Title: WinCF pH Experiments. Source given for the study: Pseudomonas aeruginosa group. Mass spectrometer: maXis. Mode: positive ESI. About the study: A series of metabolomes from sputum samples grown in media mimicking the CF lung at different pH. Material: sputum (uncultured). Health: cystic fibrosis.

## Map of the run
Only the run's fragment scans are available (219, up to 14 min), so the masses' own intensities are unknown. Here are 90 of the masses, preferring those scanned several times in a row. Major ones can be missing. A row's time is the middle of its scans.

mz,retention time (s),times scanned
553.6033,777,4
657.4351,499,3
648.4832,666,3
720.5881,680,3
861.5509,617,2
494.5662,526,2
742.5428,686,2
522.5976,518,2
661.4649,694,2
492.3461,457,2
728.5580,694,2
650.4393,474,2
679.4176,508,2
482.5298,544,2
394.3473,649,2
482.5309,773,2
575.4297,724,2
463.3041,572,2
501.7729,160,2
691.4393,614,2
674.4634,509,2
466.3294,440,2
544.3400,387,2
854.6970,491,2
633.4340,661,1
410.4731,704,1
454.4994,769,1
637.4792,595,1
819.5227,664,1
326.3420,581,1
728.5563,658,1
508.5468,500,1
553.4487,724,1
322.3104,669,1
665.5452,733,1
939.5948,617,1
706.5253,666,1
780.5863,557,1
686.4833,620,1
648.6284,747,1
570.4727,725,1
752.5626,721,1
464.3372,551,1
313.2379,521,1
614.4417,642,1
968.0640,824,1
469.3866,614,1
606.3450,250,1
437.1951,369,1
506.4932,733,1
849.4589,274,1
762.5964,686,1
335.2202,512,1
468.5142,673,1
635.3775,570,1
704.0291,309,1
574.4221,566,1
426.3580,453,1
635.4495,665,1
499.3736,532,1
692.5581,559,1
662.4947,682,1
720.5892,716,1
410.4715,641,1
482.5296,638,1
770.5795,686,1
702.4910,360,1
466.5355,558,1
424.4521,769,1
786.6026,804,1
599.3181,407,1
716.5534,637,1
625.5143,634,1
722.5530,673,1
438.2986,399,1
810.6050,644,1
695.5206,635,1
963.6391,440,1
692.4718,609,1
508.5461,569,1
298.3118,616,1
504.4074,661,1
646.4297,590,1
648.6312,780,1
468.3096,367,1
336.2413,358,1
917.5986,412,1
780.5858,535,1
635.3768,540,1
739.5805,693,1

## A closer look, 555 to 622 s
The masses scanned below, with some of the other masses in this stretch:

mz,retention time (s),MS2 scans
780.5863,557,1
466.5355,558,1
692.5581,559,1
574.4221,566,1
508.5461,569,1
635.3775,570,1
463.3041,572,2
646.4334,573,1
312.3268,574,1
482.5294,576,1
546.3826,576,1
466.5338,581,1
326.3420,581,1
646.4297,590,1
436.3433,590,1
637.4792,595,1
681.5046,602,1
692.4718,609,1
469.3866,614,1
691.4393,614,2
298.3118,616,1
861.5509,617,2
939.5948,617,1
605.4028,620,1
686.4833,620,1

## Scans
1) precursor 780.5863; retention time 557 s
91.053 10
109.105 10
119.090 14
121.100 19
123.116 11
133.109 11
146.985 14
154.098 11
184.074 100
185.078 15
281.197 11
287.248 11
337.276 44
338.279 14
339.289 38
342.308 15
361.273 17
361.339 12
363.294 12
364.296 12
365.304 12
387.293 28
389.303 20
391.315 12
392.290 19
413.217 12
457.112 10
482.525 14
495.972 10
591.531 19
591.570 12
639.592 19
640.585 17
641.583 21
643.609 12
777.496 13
Ion formula probably C45H83NO7P+.
Fragment ions:
- 91.053: C7H7+
- 123.116: C9H15+
- 337.276: C24H35N+•
- 339.289: C21H39O3+
- 361.273: C23H37O3+
- 363.294: C26H37N+•
- 364.296: C19H43NO3P+
- 365.304: C23H41O3+
- 387.293: C28H37N+•
- 389.303: C25H41O3+
- 392.290: C20H43NO4P+
- 591.531: C38H71O4+
- 591.570: C39H75O3+
- 641.583: C43H77O3+

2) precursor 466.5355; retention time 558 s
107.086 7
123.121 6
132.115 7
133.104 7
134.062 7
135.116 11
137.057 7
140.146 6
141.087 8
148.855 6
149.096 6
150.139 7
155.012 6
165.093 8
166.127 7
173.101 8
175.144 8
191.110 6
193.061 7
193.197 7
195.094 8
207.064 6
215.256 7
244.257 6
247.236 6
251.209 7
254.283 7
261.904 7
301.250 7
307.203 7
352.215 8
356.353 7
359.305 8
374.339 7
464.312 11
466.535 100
Ion formula probably C32H68N+.

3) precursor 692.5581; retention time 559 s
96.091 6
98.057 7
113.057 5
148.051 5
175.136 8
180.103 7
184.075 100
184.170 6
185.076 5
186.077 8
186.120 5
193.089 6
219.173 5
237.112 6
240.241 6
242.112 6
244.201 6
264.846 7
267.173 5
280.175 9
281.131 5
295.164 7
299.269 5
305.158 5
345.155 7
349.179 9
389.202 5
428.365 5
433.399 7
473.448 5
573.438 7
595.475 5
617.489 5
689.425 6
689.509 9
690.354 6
Lipid: PC O-30:0 (C38H78NO7P, [M+H]+). Sum composition; the individual chains are not resolved.
Fragment ions:
- 184.170: C11H22NO+
- 219.173: C15H23O+
- 237.112: C13H17O4+
- 617.489: C35H70O6P+ loss of C3H9NO

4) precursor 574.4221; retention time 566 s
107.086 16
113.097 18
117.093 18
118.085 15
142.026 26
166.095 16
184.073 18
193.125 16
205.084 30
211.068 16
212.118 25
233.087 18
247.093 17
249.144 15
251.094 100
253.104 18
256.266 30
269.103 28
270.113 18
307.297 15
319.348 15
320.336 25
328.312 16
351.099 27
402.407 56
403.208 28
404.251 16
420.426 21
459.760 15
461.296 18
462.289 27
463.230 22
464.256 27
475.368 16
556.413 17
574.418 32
Neutral losses: H2O to 556.413. Fragments with one fitting formula: 113.097 C7H13O+, 107.086 C8H11+. Candidate ion formulas, none certain: C33H56N3O5+, score 0.24.

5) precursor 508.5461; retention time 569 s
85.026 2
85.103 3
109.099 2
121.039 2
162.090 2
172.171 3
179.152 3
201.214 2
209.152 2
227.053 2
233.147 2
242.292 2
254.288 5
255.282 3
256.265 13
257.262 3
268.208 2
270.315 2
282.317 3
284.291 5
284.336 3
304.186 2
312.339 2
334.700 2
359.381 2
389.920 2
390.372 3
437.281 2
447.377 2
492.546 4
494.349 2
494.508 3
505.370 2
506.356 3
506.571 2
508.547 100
Ion formula probably C34H70NO+.

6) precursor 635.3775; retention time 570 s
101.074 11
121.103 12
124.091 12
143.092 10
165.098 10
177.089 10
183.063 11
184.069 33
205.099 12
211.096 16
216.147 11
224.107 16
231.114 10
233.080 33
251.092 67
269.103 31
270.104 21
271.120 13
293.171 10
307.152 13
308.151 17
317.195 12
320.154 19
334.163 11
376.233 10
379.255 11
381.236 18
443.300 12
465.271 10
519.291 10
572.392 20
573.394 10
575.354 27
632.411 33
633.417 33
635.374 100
Ion formula probably C33H56NaO10+. A better scan would help confirm this.
Fragment ions:
- 177.089: C9H14NaO2+
- 183.063: C7H12NaO4+
- 211.096: C11H15O4+
- 233.080: C13H13O4+
- 251.092: C13H15O5+
- 269.103: C13H17O6+
- 270.104: C20H14O+•
- 293.171: C15H26NaO4+
- 465.271: C22H41O10+
- 519.291: C27H44NaO8+
- 575.354: C31H52NaO8+ loss of C2H4O2
- 635.374: C33H56NaO10+ (precursor)

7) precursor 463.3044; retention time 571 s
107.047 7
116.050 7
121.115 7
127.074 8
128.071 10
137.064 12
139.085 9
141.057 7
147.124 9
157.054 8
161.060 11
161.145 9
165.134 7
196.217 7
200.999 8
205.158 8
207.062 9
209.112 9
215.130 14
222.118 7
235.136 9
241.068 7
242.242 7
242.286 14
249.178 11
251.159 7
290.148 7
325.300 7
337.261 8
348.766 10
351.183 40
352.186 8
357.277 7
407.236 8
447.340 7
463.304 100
Fragments with one fitting formula: 147.124 C5H15N4O+, 128.071 C6H10NO2+, 116.050 C8H6N+.

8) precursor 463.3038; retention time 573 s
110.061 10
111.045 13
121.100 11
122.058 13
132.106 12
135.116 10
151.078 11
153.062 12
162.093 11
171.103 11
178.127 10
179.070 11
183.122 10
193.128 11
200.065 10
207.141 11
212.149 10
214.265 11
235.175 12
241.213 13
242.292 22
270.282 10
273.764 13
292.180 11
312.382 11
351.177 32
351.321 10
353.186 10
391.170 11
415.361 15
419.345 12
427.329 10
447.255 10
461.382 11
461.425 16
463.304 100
Ion formula probably C25H44NaO6+. This spectrum alone may not be enough to confirm it. Some main peaks are unassigned, so the spectrum may be mixed.

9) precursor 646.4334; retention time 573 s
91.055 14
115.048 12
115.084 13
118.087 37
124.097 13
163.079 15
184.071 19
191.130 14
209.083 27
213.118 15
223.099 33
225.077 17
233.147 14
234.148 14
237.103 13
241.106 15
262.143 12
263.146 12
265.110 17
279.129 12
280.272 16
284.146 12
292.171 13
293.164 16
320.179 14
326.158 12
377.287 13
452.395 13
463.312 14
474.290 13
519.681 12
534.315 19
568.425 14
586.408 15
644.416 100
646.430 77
Fragments with one fitting formula: 118.087 C5H12NO2+, 91.055 C7H7+.

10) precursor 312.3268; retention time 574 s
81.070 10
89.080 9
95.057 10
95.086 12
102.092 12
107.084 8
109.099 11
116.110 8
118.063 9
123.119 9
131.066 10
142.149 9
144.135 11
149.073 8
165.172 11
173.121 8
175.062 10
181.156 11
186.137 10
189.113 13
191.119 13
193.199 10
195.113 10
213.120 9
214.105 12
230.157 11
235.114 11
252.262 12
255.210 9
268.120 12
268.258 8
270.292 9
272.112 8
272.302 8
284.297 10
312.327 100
Ion formula probably C20H42NO+. A better scan would help confirm this.

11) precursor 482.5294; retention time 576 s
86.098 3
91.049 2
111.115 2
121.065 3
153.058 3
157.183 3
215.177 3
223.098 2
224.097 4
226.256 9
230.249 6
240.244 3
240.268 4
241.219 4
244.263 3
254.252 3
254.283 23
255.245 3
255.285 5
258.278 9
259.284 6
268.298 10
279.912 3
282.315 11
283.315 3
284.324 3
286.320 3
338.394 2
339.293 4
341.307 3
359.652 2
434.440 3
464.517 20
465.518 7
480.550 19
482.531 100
Ion formula C32H68NO+; adduct and structure open. A better scan would help confirm this.

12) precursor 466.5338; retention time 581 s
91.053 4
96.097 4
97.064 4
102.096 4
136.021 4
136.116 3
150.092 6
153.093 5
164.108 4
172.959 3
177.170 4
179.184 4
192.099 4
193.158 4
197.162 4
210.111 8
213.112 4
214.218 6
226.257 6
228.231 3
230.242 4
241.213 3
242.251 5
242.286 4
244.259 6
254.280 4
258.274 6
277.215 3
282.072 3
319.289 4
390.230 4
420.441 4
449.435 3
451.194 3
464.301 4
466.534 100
Ion formula probably C32H68N+. A better scan would help confirm this.

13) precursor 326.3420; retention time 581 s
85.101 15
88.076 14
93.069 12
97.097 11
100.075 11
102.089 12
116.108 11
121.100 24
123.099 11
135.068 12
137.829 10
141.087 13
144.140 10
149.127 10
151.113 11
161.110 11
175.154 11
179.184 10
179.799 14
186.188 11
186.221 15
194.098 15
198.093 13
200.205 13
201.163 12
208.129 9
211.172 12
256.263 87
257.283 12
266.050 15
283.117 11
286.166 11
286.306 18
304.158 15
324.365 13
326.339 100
Fragments with one fitting formula: 93.069 C7H9+, 88.076 C4H10NO+, 85.101 C6H13+. Candidate ion formulas, none certain: C21H44NO+, score 0.22.

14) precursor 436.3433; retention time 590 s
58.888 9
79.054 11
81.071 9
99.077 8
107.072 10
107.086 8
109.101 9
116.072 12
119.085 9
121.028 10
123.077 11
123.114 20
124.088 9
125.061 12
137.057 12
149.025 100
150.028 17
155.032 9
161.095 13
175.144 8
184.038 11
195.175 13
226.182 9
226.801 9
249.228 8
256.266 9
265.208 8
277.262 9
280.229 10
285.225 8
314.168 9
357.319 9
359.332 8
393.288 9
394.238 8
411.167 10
Ion formula probably C26H46NO4+. A better scan would help confirm this.

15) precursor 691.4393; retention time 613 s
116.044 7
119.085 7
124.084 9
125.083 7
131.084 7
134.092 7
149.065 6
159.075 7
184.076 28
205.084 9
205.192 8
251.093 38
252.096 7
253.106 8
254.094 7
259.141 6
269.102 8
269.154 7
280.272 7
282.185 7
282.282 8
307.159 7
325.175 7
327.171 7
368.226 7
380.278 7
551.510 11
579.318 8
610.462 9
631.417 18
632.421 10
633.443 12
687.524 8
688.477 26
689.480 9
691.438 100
Neutral losses: C2H4O2 to 631.417. Fragments with one fitting formula: 119.085 C9H11+.

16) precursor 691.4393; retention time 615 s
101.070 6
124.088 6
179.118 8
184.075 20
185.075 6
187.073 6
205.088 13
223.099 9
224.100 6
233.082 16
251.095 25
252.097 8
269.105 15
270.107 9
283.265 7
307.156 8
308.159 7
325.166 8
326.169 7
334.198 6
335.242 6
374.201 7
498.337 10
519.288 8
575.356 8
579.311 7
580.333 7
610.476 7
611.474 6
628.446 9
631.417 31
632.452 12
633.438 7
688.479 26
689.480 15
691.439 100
Neutral losses: C2H4O2 to 631.417, HPO3 to 611.474. Fragments with one fitting formula: 101.070 C4H9N2O+.

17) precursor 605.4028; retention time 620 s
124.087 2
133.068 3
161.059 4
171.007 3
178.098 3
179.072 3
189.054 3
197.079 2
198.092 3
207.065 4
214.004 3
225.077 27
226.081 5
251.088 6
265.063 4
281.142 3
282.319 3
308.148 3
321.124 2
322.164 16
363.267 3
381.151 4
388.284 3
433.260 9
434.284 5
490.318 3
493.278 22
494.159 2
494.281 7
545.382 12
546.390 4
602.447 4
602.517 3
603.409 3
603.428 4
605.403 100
Ion formula probably C33H58NaO8+. This ion alone may not settle the call.
Fragment ions:
- 161.059: C10H9O2+
- 189.054: C11H9O3+
- 197.079: C8H14NaO4+
- 207.065: C11H11O4+
- 225.077: C11H13O5+
- 251.088: C11H16NaO5+
- 381.151: C17H26NaO8+
- 493.278: C25H42NaO8+
- 605.403: C33H58NaO8+ (precursor)

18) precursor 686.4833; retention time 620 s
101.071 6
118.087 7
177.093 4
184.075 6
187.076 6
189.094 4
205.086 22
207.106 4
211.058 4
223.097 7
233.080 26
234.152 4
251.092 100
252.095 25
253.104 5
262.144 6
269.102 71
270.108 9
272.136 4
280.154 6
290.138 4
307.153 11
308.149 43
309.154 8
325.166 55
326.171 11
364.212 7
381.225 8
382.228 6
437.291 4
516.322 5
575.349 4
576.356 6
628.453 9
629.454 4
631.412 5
Fragments with one fitting formula: 118.087 C5H12NO2+, 101.071 C4H9N2O+.

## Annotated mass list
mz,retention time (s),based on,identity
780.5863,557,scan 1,tentatively C45H83NO7P+
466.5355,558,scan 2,tentatively C32H68N+
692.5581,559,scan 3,"PC O-30:0, C38H78NO7P [M+H]+"
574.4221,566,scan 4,not assigned
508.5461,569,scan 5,tentatively C34H70NO+
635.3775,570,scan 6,tentatively C33H56NaO10+
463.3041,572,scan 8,tentatively C25H44NaO6+ (the spectrum may be mixed)
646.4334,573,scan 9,not assigned
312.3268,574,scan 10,tentatively C20H42NO+
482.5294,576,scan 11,probably C32H68NO+
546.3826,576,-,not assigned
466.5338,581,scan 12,tentatively C32H68N+
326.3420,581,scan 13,not assigned
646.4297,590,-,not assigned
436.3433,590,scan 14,tentatively C26H46NO4+
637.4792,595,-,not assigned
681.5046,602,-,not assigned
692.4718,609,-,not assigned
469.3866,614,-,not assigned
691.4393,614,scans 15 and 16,not assigned
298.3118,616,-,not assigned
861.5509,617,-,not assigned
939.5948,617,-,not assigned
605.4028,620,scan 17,tentatively C33H58NaO8+
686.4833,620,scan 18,not assigned